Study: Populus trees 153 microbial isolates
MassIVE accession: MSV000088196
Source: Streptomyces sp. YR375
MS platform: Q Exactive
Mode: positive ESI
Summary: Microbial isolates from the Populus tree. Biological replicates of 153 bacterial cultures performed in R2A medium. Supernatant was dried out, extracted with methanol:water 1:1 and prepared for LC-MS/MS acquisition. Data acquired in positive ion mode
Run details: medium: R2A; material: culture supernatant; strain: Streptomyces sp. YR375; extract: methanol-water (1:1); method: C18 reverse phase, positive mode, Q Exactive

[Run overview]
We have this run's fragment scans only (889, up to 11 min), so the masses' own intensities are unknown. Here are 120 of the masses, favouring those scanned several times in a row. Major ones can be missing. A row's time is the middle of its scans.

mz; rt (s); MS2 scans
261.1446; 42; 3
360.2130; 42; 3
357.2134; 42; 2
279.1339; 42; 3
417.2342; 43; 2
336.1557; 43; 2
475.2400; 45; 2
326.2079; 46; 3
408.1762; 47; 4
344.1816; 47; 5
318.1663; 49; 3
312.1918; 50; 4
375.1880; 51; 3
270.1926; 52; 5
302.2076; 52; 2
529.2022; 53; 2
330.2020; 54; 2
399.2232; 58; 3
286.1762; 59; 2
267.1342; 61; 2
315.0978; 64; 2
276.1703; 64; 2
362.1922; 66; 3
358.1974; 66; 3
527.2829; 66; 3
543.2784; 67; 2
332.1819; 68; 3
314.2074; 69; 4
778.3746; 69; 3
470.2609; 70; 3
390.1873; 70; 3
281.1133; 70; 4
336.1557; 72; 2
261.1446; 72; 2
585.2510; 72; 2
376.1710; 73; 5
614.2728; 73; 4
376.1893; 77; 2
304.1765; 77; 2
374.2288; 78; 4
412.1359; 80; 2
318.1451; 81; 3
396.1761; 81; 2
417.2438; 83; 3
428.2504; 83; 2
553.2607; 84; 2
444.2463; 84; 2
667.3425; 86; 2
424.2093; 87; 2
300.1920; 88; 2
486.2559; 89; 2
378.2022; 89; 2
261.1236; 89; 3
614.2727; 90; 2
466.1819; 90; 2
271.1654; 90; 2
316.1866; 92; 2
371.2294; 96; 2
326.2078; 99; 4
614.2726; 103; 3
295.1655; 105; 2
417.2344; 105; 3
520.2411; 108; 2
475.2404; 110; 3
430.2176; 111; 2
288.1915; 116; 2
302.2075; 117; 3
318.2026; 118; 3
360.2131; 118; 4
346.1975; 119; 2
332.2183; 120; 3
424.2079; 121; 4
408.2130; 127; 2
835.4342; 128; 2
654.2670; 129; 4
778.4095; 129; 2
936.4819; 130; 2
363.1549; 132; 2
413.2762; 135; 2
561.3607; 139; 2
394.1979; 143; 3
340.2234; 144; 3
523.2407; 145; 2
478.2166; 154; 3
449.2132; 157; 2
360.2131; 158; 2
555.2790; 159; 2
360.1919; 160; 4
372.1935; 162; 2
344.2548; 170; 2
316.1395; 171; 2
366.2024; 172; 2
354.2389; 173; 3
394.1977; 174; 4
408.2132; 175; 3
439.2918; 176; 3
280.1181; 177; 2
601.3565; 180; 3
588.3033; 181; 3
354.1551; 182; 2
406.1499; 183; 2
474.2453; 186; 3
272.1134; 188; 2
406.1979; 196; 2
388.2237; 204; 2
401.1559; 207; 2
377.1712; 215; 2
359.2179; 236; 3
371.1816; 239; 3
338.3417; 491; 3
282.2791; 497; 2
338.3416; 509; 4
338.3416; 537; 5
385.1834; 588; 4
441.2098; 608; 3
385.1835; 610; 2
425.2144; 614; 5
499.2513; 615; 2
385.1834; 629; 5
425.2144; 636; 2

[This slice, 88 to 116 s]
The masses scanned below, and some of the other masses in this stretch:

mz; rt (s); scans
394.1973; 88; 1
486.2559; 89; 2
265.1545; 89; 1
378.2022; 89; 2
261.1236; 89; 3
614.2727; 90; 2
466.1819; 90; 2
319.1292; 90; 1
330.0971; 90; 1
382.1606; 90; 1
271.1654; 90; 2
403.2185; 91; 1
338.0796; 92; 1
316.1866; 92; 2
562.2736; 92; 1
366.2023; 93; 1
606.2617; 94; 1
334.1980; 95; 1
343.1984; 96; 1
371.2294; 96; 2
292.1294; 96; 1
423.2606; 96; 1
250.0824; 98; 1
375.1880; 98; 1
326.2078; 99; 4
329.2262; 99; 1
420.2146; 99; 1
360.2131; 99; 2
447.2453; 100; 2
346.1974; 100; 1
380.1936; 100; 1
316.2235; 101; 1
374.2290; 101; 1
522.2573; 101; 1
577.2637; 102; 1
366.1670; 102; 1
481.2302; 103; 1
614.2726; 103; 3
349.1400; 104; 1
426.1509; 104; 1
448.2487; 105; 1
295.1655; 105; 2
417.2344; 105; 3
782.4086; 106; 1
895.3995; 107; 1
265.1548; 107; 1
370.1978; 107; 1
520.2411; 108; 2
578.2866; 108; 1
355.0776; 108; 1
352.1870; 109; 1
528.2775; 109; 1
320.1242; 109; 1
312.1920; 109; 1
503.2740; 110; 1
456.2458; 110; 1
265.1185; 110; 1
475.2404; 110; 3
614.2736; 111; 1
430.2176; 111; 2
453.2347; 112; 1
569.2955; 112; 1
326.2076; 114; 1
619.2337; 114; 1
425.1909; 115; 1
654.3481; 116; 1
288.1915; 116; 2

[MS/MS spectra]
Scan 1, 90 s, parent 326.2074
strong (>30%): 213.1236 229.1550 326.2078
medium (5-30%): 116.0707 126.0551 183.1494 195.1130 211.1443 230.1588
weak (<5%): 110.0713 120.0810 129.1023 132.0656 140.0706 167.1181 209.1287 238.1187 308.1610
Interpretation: C16H28N3O4+; most likely C16H27N3O4 as [M+H]+. No structure assigned. Confidence 0.95.
Possible structures for C16H27N3O4 [M+H]+ (probability): Pro-Ile-Pro, CCC(C)C(NC(=O)C1CCCN1)C(=O)N1CCCC1C(=O)O (20%) | Pro-Pro-Ile, CCC(C)C(NC(=O)C1CCCN1C(=O)C1CCCN1)C(=O)O (11%) | Pro-Leu-Pro, CC(C)CC(NC(=O)C1CCCN1)C(=O)N1CCCC1C(=O)O (8%) | Pro-Pro-Leu, CC(C)CC(NC(=O)C1CCCN1C(=O)C1CCCN1)C(=O)O (5%) | other (56%)
Fragment ions: 116.0707: C5H10NO2+ | 126.0551: C6H8NO2+ | 132.0656: C5H10NO3+ loss of C11H18N2O | 183.1494: C10H19N2O+ loss of C6H9NO3 | 195.1130: C10H15N2O2+ loss of C6H13NO2 | 209.1287: C11H17N2O2+ loss of C5H11NO2 | 211.1443: C11H19N2O2+ loss of C5H9NO2 | 213.1236: C10H17N2O3+ loss of C6H11NO | 229.1550: C11H21N2O3+ loss of C5H7NO | 326.2078: C16H28N3O4+ precursor

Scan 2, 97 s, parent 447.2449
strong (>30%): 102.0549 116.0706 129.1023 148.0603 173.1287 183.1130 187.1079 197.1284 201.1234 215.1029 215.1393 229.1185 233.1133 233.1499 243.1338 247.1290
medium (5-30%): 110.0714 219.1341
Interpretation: Small ions: 173.1287 C8H17N2O2+, 116.0706 C5H10NO2+, 110.0714 C5H8N3+, 102.0549 C4H8NO2+. Commonly read as 110.0714 (histidine immonium), though other structures fit. Formula candidates: C19H35N4O8+, score 0.41. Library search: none.

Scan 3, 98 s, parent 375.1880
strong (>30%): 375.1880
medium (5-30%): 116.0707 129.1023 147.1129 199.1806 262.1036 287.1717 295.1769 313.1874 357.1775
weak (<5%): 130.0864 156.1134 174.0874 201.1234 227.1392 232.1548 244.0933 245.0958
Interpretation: Ion formula probably C15H27N4O7+. Confidence 0.64.
Fragment ions: 116.0707: C5H10NO2+ | 130.0864: C6H12NO2+ | 147.1129: C6H15N2O2+ | 156.1134: C7H14N3O+ | 174.0874: C6H12N3O3+ | 199.1806: C11H23N2O+ loss of C4H4N2O6 | 201.1234: C9H17N2O3+ loss of C6H10N2O4 | 227.1392: C11H19N2O3+ loss of C4H8N2O4 | 232.1548: C11H22NO4+ loss of C4H5N3O3 | 244.0933: C9H14N3O5+ loss of C6H13NO2 | 262.1036: C9H16N3O6+ loss of C6H11NO | 287.1717: C12H23N4O4+ loss of C3H4O3 | 295.1769: C14H23N4O3+ loss of CH4O4 | 313.1874: C14H25N4O4+ loss of CH2O3 | 357.1775: C15H25N4O6+ loss of H2O | 375.1880: C15H27N4O7+ precursor

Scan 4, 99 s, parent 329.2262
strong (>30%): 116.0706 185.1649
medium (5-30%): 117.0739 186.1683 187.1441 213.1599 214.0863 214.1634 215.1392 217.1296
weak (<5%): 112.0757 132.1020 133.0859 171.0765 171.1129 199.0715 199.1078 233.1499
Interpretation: Ion formula probably C16H30N3O4+. The selected precursor is its M+1 isotope peak. Confidence 0.72.

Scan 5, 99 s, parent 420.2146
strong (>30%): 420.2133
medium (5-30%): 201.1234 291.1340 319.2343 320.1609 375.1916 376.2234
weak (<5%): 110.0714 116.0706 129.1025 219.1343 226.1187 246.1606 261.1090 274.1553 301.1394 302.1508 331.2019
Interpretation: Small ions: 116.0706 C5H10NO2+, 110.0714 C5H8N3+. Commonly read as 110.0714 (histidine immonium), though other structures fit. Formula: undetermined. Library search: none.

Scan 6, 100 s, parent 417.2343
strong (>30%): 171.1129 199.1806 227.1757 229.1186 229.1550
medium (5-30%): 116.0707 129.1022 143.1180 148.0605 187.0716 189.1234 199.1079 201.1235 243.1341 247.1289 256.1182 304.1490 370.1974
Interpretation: Ion formula probably C18H33N4O7+. Confidence 0.79.
Fragment ions: 116.0707: C5H10NO2+ | 143.1180: C7H15N2O+ | 148.0605: C5H10NO4+ | 171.1129: C8H15N2O2+ | 187.0716: C7H11N2O4+ | 189.1234: C8H17N2O3+ | 199.1079: C9H15N2O3+ | 199.1806: C11H23N2O+ | 201.1235: C9H17N2O3+ | 227.1757: C12H23N2O2+ loss of C6H10N2O5 | 229.1186: C10H17N2O4+ loss of C8H16N2O3 | 229.1550: C11H21N2O3+ loss of C7H12N2O4 | 243.1341: C11H19N2O4+ loss of C7H14N2O3 | 247.1289: C10H19N2O5+ loss of C8H14N2O2 | 256.1182: C12H18NO5+ loss of C6H15N3O2 | 370.1974: C17H28N3O6+ loss of CH5NO

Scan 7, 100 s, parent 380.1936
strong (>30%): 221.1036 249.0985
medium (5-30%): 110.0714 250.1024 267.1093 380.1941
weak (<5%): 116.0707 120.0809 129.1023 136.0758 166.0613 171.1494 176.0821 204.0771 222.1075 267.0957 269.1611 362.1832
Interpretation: C17H26N5O5+; most likely C17H25N5O5 as [M+H]+. No structure assigned. Confidence 0.87. Class: Polypeptides.
Fragment ions: 110.0714: C5H8N3+ | 176.0821: C9H10N3O+ | 221.1036: C10H13N4O2+ loss of C7H13NO3 | 249.0985: C11H13N4O3+ loss of C6H13NO2 | 267.1093: C11H15N4O4+ loss of C6H11NO | 362.1832: C17H24N5O4+ loss of H2O | 380.1941: C17H26N5O5+ precursor

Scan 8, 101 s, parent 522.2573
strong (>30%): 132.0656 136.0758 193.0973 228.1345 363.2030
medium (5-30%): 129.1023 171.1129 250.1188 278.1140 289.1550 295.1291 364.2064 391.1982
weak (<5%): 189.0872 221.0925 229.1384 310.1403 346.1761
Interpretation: C24H36N5O8+; most likely C24H35N5O8 as [M+H]+. No structure assigned. Confidence 0.97.
Fragment ions: 132.0656: C5H10NO3+ | 136.0758: C8H10NO+ | 171.1129: C8H15N2O2+ | 189.0872: C7H13N2O4+ | 193.0973: C10H13N2O2+ | 228.1345: C10H18N3O3+ | 250.1188: C12H16N3O3+ | 278.1140: C13H16N3O4+ | 289.1550: C16H21N2O3+ | 295.1291: C14H19N2O5+ | 310.1403: C14H20N3O5+ | 363.2030: C18H27N4O4+ loss of C6H9NO4 | 391.1982: C19H27N4O5+ loss of C5H9NO3

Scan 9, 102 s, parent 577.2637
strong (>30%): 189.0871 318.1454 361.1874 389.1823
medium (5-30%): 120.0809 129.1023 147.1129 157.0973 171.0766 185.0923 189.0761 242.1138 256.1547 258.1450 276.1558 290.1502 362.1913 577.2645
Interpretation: C26H37N6O9+; most likely C26H36N6O9 as [M+H]+. No structure assigned. Confidence 0.93.
Fragment ions: 147.1129: C6H15N2O2+ | 157.0973: C7H13N2O2+ | 171.0766: C7H11N2O3+ | 185.0923: C8H13N2O3+ | 189.0761: C8H13O5+ | 189.0871: C7H13N2O4+ | 242.1138: C10H16N3O4+ | 256.1547: C13H22NO4+ | 258.1450: C11H20N3O4+ | 276.1558: C11H22N3O5+ | 290.1502: C15H20N3O3+ | 318.1454: C16H20N3O4+ | 361.1874: C18H25N4O4+ | 577.2645: C26H37N6O9+ precursor

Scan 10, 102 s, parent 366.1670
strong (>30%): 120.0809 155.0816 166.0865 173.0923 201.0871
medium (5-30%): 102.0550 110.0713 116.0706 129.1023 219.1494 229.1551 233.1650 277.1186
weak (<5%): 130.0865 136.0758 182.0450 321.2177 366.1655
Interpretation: Tentatively Glu-Ala-Phe, CC(NC(=O)C(N)CCC(=O)O)C(=O)NC(Cc1ccccc1)C(=O)O or a related isomer (C17H23N3O6, [M+H]+). Confidence 0.52.
Possible structures for C17H23N3O6 [M+H]+ (probability): Glu-Ala-Phe, CC(NC(=O)C(N)CCC(=O)O)C(=O)NC(Cc1ccccc1)C(=O)O (18%) | Ala-Glu-Phe, CC(N)C(=O)NC(CCC(=O)O)C(=O)NC(Cc1ccccc1)C(=O)O (9%) | other (73%)
Fragment ions: 102.0550: C4H8NO2+ | 110.0713: C5H8N3+ | 116.0706: C5H10NO2+ | 130.0865: C6H12NO2+ | 136.0758: C8H10NO+ | 155.0816: C7H11N2O2+ | 166.0865: C9H12NO2+ | 173.0923: C7H13N2O3+ loss of C10H11NO3 | 182.0450: C8H8NO4+ loss of C9H16N2O2 | 201.0871: C8H13N2O4+ loss of C9H11NO2 | 219.1494: C13H19N2O+ loss of C4H5NO5 | 229.1551: C11H21N2O3+ loss of C6H3NO3 | 233.1650: C14H21N2O+ loss of C3H3NO5 | 277.1186: C14H17N2O4+ loss of C3H7NO2 | 366.1655: C17H24N3O6+ precursor

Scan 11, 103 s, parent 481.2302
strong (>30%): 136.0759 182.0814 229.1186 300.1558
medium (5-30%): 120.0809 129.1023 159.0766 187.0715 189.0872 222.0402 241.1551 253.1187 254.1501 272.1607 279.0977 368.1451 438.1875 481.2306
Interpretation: C22H33N4O8+; most likely C22H32N4O8 as [M+H]+. No structure assigned. Confidence 0.98. Class: Polypeptides.
Fragment ions: 136.0759: C8H10NO+ | 159.0766: C6H11N2O3+ | 182.0814: C9H12NO3+ | 187.0715: C7H11N2O4+ | 189.0872: C7H13N2O4+ | 222.0402: C10H8NO5+ | 229.1186: C10H17N2O4+ | 241.1551: C12H21N2O3+ | 253.1187: C12H17N2O4+ | 254.1501: C12H20N3O3+ | 272.1607: C12H22N3O4+ | 279.0977: C13H15N2O5+ | 300.1558: C13H22N3O5+ loss of C9H11NO3 | 368.1451: C16H22N3O7+ loss of C6H11NO | 438.1875: C20H28N3O8+ loss of C2H5N | 481.2306: C22H33N4O8+ precursor

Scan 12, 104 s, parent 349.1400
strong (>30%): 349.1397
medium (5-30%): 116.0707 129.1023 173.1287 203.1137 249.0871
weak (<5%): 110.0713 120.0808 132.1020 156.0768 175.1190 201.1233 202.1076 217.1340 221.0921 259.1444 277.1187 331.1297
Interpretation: Ion formula probably C17H21N2O6+. Confidence 0.79.
Fragment ions: 116.0707: C5H10NO2+ | 132.1020: C6H14NO2+ | 201.1233: C9H17N2O3+ loss of C8H4O3 | 202.1076: C9H16NO4+ loss of C8H5NO2 | 217.1340: C13H17N2O+ loss of C4H4O5 | 221.0921: C11H13N2O3+ loss of C6H8O3 | 249.0871: C12H13N2O4+ loss of C5H8O2 | 259.1444: C15H19N2O2+ loss of C2H2O4 | 277.1187: C14H17N2O4+ loss of C3H4O2 | 331.1297: C17H19N2O5+ loss of H2O | 349.1397: C17H21N2O6+ precursor

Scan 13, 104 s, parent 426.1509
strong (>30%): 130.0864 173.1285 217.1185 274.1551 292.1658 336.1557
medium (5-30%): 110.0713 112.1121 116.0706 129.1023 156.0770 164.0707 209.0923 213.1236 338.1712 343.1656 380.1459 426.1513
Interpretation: C18H24N3O9+ fits the precursor's mass; [M+H]+ of C18H23N3O9. Structure not assigned.
Fragment ions: 110.0713: C5H8N3+ | 112.1121: C7H14N+ | 116.0706: C5H10NO2+ | 130.0864: C6H12NO2+ | 156.0770: C6H10N3O2+ | 164.0707: C9H10NO2+ | 173.1285: C8H17N2O2+ | 209.0923: C10H13N2O3+ | 213.1236: C10H17N2O3+ | 217.1185: C9H17N2O4+ | 274.1551: C15H20N3O2+ loss of C3H4O7 | 292.1658: C15H22N3O3+ loss of C3H2O6 | 336.1557: C16H22N3O5+ loss of C2H2O4 | 338.1712: C16H24N3O5+ loss of C2O4 | 380.1459: C17H22N3O7+ loss of CH2O2 | 426.1513: C18H24N3O9+ precursor

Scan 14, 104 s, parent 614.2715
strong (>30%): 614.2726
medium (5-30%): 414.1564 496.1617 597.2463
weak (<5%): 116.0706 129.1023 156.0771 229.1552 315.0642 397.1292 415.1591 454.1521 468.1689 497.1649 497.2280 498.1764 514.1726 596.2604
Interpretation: Losses from the precursor: NH3 to 597.2463, H2O to 596.2604. Formula candidates: C31H40N3O10+, score 0.74. Assuming C31H40N3O10+: fragments: 597.2463 C31H37N2O10+, 596.2604 C31H38N3O9+, 514.1726 C26H28NO10+, 498.1764 C26H28NO9+, 497.2280 C27H33N2O7+, 496.1617 C26H26NO9+, 414.1564 C22H24NO7+, 397.1292 C22H21O7+, 229.1552 C11H21N2O3+, 156.0771 C6H10N3O2+, 116.0706 C5H10NO2+. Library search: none.

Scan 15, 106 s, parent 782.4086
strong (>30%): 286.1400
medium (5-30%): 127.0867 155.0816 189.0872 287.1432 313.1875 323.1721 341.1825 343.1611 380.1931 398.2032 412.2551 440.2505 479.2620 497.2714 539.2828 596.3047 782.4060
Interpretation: Small ions: 155.0816 C7H11N2O2+, 127.0867 C6H11N2O+. Formula: undetermined. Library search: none.

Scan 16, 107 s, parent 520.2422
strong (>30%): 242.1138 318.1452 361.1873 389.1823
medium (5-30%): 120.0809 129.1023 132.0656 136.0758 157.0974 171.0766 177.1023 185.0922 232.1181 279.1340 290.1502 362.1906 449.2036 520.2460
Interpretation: C24H34N5O8+; most likely C24H33N5O8 as [M+H]+. No structure assigned. Confidence 0.97. Class: Carboxylic acids and derivatives.
Possible structures for C24H33N5O8 [M+H]+ (probability): CC(N)C(=O)N1CC(O)CC1C(=O)NCC(=O)NC(Cc1ccccc1)C(=O)N1CC(O)CC1C(=O)O (in silico) (17%) | other (83%)
Fragment ions: 132.0656: C5H10NO3+ | 136.0758: C8H10NO+ | 157.0974: C7H13N2O2+ | 171.0766: C7H11N2O3+ | 177.1023: C10H13N2O+ | 185.0922: C8H13N2O3+ | 232.1181: C10H18NO5+ | 242.1138: C10H16N3O4+ | 279.1340: C14H19N2O4+ | 290.1502: C15H20N3O3+ | 318.1452: C16H20N3O4+ | 389.1823: C19H25N4O5+ loss of C5H9NO3 | 449.2036: C21H29N4O7+ loss of C3H5NO | 520.2460: C24H34N5O8+ precursor

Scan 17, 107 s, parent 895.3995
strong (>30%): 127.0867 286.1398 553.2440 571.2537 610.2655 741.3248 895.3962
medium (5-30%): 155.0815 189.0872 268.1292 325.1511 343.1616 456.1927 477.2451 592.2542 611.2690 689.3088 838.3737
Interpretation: Tentatively CSCCC(NC(=O)C1CCCN1C(=O)CNC(=O)C1CC(O)CN1C(=O)C1CCCN1C(=O)CN)C(=O)NCC(=O)N1CCCC1C(=O)N1CC(O)CC1C(=O)NCC(=O)O or a related isomer (C38H58N10O13S, [M+H]+). Confidence 0.51.
Possible structures for C38H58N10O13S [M+H]+ (probability): CSCCC(NC(=O)C1CCCN1C(=O)CNC(=O)C1CC(O)CN1C(=O)C1CCCN1C(=O)CN)C(=O)NCC(=O)N1CCCC1C(=O)N1CC(O)CC1C(=O)NCC(=O)O (27%) | CSCCC(NC(=O)CNC(=O)C1CCCN1C(=O)C1CC(O)CN1C(=O)CN)C(=O)N1CCCC1C(=O)NCC(=O)N1CC(O)CC1C(=O)N1CCCC1C(=O)NCC(=O)O (3%) | other (70%)
Fragment ions: 127.0867: C6H11N2O+ | 155.0815: C7H11N2O2+ | 189.0872: C7H13N2O4+ | 838.3737: C36H56N9O12S+ loss of C2H3NO | 895.3962: C38H59N10O13S+ precursor

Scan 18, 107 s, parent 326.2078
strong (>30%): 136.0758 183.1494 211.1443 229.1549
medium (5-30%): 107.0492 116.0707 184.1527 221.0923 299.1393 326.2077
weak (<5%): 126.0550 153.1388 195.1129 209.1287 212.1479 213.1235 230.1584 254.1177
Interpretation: C16H28N3O4+; most likely C16H27N3O4 as [M+H]+. No structure assigned. Confidence 1.00.
Fragment ions: 107.0492: C7H7O+ | 116.0707: C5H10NO2+ | 136.0758: C8H10NO+ loss of C8H18N2O3 | 183.1494: C10H19N2O+ loss of C6H9NO3 | 211.1443: C11H19N2O2+ loss of C5H9NO2 | 229.1549: C11H21N2O3+ loss of C5H7NO | 326.2077: C16H28N3O4+ precursor

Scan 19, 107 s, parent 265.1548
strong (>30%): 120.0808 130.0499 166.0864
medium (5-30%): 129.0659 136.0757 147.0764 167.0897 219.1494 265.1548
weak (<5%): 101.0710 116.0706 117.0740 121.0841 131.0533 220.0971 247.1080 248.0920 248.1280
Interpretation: Ion formula C14H21N2O3+; adduct and structure open. Confidence 1.00. Class: Carboxylic acids and derivatives.
Fragment ions: 129.0659: C5H9N2O2+ loss of C9H12O | 130.0499: C5H8NO3+ loss of C9H13N | 136.0757: C8H10NO+ loss of C6H11NO2 | 147.0764: C5H11N2O3+ loss of C9H10 | 166.0864: C9H12NO2+ loss of C5H9NO | 219.1494: C13H19N2O+ loss of CH2O2 | 265.1548: C14H21N2O3+ precursor

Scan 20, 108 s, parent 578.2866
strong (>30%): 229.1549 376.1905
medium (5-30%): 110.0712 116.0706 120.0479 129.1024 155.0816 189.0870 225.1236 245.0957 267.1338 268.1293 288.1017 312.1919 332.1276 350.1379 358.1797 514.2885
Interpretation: Ion formula probably C24H44N5O9S+. Confidence 0.59.
Fragment ions: 110.0712: C5H8N3+ | 116.0706: C5H10NO2+ | 120.0479: C4H10NOS+ | 155.0816: C7H11N2O2+ | 189.0870: C7H13N2O4+ | 225.1236: C11H17N2O3+ | 229.1549: C11H21N2O3+ | 267.1338: C13H19N2O4+ | 268.1293: C12H18N3O4+ | 312.1919: C15H26N3O4+ | 332.1276: C13H22N3O5S+ | 350.1379: C13H24N3O6S+ | 358.1797: C16H28N3O4S+ | 376.1905: C16H30N3O5S+ | 514.2885: C23H40N5O8+ loss of CH4OS

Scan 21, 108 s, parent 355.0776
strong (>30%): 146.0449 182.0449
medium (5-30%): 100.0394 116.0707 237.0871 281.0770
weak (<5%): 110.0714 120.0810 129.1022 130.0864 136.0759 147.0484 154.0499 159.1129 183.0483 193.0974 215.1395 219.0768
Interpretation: Losses from the precursor: C2H2O3 to 281.0770. Formula candidates: C14H15N2O9+, score 0.79; C15H19N2O4S2+, score 0.21. If right, neutral C14H14N2O9, [M+H]+. Assuming C14H15N2O9+: peaks explained: 281.0770 C12H13N2O6+, 237.0871 C11H13N2O4+, 193.0974 C10H13N2O2+, 182.0449 C8H8NO4+, 146.0449 C5H8NO4+, 116.0707 C5H10NO2+, 100.0394 C4H6NO2+. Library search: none.

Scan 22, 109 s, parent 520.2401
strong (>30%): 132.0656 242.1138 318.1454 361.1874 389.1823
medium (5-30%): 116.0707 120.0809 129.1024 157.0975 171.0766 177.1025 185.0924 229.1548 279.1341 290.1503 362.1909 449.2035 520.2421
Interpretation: C24H34N5O8+; most likely C24H33N5O8 as [M+H]+. No structure assigned. Confidence 0.97. Class: Carboxylic acids and derivatives.
Possible structures for C24H33N5O8 [M+H]+ (probability): CC(N)C(=O)N1CC(O)CC1C(=O)NCC(=O)NC(Cc1ccccc1)C(=O)N1CC(O)CC1C(=O)O (in silico) (17%) | other (83%)
Fragment ions: 116.0707: C5H10NO2+ | 132.0656: C5H10NO3+ | 157.0975: C7H13N2O2+ | 171.0766: C7H11N2O3+ | 177.1025: C10H13N2O+ | 185.0924: C8H13N2O3+ | 229.1548: C11H21N2O3+ | 242.1138: C10H16N3O4+ | 279.1341: C14H19N2O4+ | 290.1503: C15H20N3O3+ | 318.1454: C16H20N3O4+ | 361.1874: C18H25N4O4+ loss of C6H9NO4 | 389.1823: C19H25N4O5+ loss of C5H9NO3 | 449.2035: C21H29N4O7+ loss of C3H5NO | 520.2421: C24H34N5O8+ precursor

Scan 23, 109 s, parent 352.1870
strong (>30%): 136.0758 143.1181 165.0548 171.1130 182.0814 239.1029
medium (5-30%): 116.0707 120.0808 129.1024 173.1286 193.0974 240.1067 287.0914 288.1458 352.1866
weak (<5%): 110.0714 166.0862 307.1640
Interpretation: Tentatively Leu-Gly-Tyr, CC(C)CC(N)C(=O)NCC(=O)NC(Cc1ccc(O)cc1)C(=O)O or a related isomer (C17H25N3O5, [M+H]+). Confidence 0.50. Class: Polypeptides.
Fragment ions: 110.0714: C5H8N3+ | 116.0707: C5H10NO2+ | 136.0758: C8H10NO+ | 143.1181: C7H15N2O+ | 165.0548: C9H9O3+ loss of C8H17N3O2 | 166.0862: C9H12NO2+ loss of C8H14N2O3 | 171.1130: C8H15N2O2+ loss of C9H11NO3 | 173.1286: C8H17N2O2+ loss of C9H9NO3 | 182.0814: C9H12NO3+ loss of C8H14N2O2 | 193.0974: C10H13N2O2+ loss of C7H13NO3 | 239.1029: C11H15N2O4+ loss of C6H11NO | 352.1866: C17H26N3O5+ precursor

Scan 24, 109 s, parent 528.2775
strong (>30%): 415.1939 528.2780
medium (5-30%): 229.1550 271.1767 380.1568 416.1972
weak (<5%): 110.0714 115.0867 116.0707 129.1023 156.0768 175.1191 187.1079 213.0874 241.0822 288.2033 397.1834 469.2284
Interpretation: C22H38N7O8+; most likely C22H37N7O8 as [M+H]+. No structure assigned. Confidence 0.77.
Fragment ions: 110.0714: C5H8N3+ | 115.0867: C5H11N2O+ | 116.0707: C5H10NO2+ | 175.1191: C6H15N4O2+ | 187.1079: C8H15N2O3+ | 229.1550: C11H21N2O3+ | 241.0822: C10H13N2O5+ | 271.1767: C12H23N4O3+ | 288.2033: C12H26N5O3+ | 380.1568: C16H22N5O6+ loss of C6H16N2O2 | 397.1834: C16H25N6O6+ loss of C6H13NO2 | 415.1939: C16H27N6O7+ loss of C6H11NO | 528.2780: C22H38N7O8+ precursor

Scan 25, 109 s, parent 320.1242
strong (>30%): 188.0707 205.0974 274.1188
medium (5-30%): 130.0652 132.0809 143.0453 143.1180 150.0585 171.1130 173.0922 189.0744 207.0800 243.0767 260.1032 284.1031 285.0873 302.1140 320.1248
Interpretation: Tentatively aspartyltryptophan, NC(CC(=O)O)C(=O)NC(Cc1c[nH]c2ccccc12)C(=O)O or a related isomer (C15H17N3O5, [M+H]+). Confidence 0.54. Class: Carboxylic acids and derivatives.
Fragment ions: 130.0652: C9H8N+ loss of C6H10N2O5 | 132.0809: C9H10N+ loss of C6H8N2O5 | 143.0453: C5H7N2O3+ loss of C10H11NO2 | 173.0922: C7H13N2O3+ loss of C8H5NO2 | 188.0707: C11H10NO2+ loss of C4H8N2O3 | 205.0974: C11H13N2O2+ loss of C4H5NO3 | 243.0767: C13H11N2O3+ loss of C2H7NO2 | 260.1032: C13H14N3O3+ loss of C2H4O2 | 274.1188: C14H16N3O3+ loss of CH2O2 | 284.1031: C15H14N3O3+ loss of 2 H2O | 285.0873: C15H13N2O4+ loss of H2O + NH3 | 302.1140: C15H16N3O4+ loss of H2O | 320.1248: C15H18N3O5+ precursor

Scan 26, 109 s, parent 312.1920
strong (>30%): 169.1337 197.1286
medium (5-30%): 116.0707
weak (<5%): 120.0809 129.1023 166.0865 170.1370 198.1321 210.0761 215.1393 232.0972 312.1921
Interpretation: Ion formula C15H26N3O4+; adduct and structure open. Confidence 1.00. Class: Carboxylic acids and derivatives.
Fragment ions: 116.0707: C5H10NO2+ loss of C10H16N2O2 | 169.1337: C9H17N2O+ loss of C6H9NO3 | 197.1286: C10H17N2O2+ loss of C5H9NO2 | 312.1921: C15H26N3O4+ precursor

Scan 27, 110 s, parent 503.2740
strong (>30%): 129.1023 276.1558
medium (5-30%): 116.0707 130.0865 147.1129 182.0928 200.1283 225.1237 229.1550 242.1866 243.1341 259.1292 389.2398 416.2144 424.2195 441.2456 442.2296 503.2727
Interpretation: C22H39N4O9+; most likely C22H38N4O9 as [M+H]+. No structure assigned. Confidence 0.86.
Fragment ions: 116.0707: C5H10NO2+ | 130.0865: C6H12NO2+ | 147.1129: C6H15N2O2+ | 182.0928: C8H12N3O2+ | 200.1283: C10H18NO3+ | 225.1237: C11H17N2O3+ | 229.1550: C11H21N2O3+ | 242.1866: C12H24N3O2+ | 243.1341: C11H19N2O4+ | 259.1292: C11H19N2O5+ | 276.1558: C11H22N3O5+ | 389.2398: C17H33N4O6+ loss of C5H6O3 | 424.2195: C21H32N2O7+• | 442.2296: C21H34N2O8+• | 503.2727: C22H39N4O9+ precursor

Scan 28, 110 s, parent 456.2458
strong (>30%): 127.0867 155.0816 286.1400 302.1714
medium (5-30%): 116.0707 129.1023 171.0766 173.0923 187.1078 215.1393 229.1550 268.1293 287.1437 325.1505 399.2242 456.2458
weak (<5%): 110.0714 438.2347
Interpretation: C20H34N5O7+; most likely C20H33N5O7 as [M+H]+. No structure assigned. Confidence 0.90.
Fragment ions: 110.0714: C5H8N3+ | 116.0707: C5H10NO2+ | 127.0867: C6H11N2O+ | 155.0816: C7H11N2O2+ | 171.0766: C7H11N2O3+ | 173.0923: C7H13N2O3+ | 187.1078: C8H15N2O3+ | 215.1393: C10H19N2O3+ | 229.1550: C11H21N2O3+ | 268.1293: C12H18N3O4+ loss of C8H16N2O3 | 286.1400: C12H20N3O5+ loss of C8H14N2O2 | 302.1714: C13H24N3O5+ loss of C7H10N2O2 | 325.1505: C14H21N4O5+ loss of C6H13NO2 | 399.2242: C18H31N4O6+ loss of C2H3NO | 438.2347: C20H32N5O6+ loss of H2O | 456.2458: C20H34N5O7+ precursor

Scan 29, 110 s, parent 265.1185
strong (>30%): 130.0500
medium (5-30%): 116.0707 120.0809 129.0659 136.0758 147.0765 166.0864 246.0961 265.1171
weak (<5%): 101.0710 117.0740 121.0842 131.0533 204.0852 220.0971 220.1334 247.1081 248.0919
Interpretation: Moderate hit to Phenylacetylglutamine, N=C(O)CCC(N=C(O)Cc1ccccc1)C(=O)O; C13H16N2O4 as [M+H]+. The formula is firmer than the structure.
Fragment ions: 101.0710: C4H9N2O+ loss of C9H8O3 | 129.0659: C5H9N2O2+ loss of C8H8O2 | 130.0500: C5H8NO3+ loss of C8H9NO | 136.0758: C8H10NO+ loss of C5H7NO3 | 147.0765: C5H11N2O3+ loss of C8H6O | 247.1081: C13H15N2O3+ loss of H2O | 248.0919: C13H14NO4+ loss of NH3 | 265.1171: C13H17N2O4+ precursor

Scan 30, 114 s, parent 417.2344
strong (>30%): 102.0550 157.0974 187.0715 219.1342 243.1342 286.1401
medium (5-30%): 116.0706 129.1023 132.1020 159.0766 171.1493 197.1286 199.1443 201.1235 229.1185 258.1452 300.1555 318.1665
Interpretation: C18H33N4O7+; most likely C18H32N4O7 as [M+H]+. No structure assigned. Confidence 0.99.
Fragment ions: 102.0550: C4H8NO2+ | 116.0706: C5H10NO2+ | 132.1020: C6H14NO2+ | 157.0974: C7H13N2O2+ | 159.0766: C6H11N2O3+ | 171.1493: C9H19N2O+ | 187.0715: C7H11N2O4+ | 197.1286: C10H17N2O2+ | 199.1443: C10H19N2O2+ | 201.1235: C9H17N2O3+ | 219.1342: C9H19N2O4+ loss of C9H14N2O3 | 229.1185: C10H17N2O4+ loss of C8H16N2O3 | 243.1342: C11H19N2O4+ loss of C7H14N2O3 | 258.1452: C11H20N3O4+ loss of C7H13NO3 | 286.1401: C12H20N3O5+ loss of C6H13NO2 | 300.1555: C13H22N3O5+ loss of C5H11NO2 | 318.1665: C13H24N3O6+ loss of C5H9NO

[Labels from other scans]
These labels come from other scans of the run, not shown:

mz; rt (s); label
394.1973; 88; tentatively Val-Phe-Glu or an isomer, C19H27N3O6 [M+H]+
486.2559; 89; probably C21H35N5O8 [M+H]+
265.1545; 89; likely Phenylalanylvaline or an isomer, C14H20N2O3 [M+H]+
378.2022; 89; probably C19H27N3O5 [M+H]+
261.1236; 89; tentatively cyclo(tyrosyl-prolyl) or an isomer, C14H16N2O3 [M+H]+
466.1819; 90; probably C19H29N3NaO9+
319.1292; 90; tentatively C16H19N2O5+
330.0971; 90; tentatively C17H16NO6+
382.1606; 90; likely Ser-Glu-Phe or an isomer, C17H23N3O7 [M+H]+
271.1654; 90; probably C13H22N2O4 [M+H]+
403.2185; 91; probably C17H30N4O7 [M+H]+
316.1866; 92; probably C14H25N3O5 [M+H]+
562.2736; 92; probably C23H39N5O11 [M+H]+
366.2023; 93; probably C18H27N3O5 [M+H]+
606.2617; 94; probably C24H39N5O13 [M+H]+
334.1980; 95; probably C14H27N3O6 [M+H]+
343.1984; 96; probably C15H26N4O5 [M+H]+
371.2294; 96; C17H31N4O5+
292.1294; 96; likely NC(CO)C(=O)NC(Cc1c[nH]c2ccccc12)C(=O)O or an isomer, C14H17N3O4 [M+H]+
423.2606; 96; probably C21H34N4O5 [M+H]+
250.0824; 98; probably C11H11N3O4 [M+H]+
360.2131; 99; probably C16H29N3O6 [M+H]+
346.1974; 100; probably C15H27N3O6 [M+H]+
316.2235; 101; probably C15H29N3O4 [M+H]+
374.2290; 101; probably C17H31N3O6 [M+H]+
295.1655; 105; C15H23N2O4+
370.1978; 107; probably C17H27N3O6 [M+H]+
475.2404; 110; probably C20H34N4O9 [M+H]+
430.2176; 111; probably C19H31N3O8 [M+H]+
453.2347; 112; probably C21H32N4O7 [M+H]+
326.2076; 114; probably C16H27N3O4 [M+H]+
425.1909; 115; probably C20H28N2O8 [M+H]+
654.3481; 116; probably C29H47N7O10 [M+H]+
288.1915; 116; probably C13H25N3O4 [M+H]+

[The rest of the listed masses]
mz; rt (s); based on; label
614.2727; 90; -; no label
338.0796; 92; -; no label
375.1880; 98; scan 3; tentatively C15H27N4O7+
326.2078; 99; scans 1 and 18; probably C16H27N3O4 [M+H]+
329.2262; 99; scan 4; perhaps an isotope peak of C16H30N3O4+
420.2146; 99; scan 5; no label
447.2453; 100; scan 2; no label
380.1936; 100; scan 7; probably C17H25N5O5 [M+H]+
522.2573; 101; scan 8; probably C24H35N5O8 [M+H]+
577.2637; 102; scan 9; probably C26H36N6O9 [M+H]+
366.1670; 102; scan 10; tentatively Glu-Ala-Phe or an isomer, C17H23N3O6 [M+H]+
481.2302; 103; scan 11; probably C22H32N4O8 [M+H]+
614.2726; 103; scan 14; no label
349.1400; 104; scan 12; tentatively C17H21N2O6+
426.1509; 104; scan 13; probably C18H23N3O9 [M+H]+
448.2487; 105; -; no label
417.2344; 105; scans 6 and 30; probably C18H32N4O7 [M+H]+
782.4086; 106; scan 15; no label
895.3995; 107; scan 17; tentatively CSCCC(NC(=O)C1CCCN1C(=O)CNC(=O)C1CC(O)CN1C(=O)C1CCCN1C(=O)CN)C(=O)NCC(=O)N1CCCC1C(=O)N1CC(O)CC1C(=O)NCC(=O)O or an isomer, C38H58N10O13S [M+H]+
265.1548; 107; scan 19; C14H21N2O3+
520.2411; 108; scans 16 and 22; probably C24H33N5O8 [M+H]+
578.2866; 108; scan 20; tentatively C24H44N5O9S+
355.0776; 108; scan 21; no label
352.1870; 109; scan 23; tentatively Leu-Gly-Tyr or an isomer, C17H25N3O5 [M+H]+
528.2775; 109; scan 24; probably C22H37N7O8 [M+H]+
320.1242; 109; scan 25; tentatively aspartyltryptophan or an isomer, C15H17N3O5 [M+H]+
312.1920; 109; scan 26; C15H26N3O4+
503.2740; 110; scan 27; probably C22H38N4O9 [M+H]+
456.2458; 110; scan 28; probably C20H33N5O7 [M+H]+
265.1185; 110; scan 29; tentatively Phenylacetylglutamine or an isomer, C13H16N2O4 [M+H]+
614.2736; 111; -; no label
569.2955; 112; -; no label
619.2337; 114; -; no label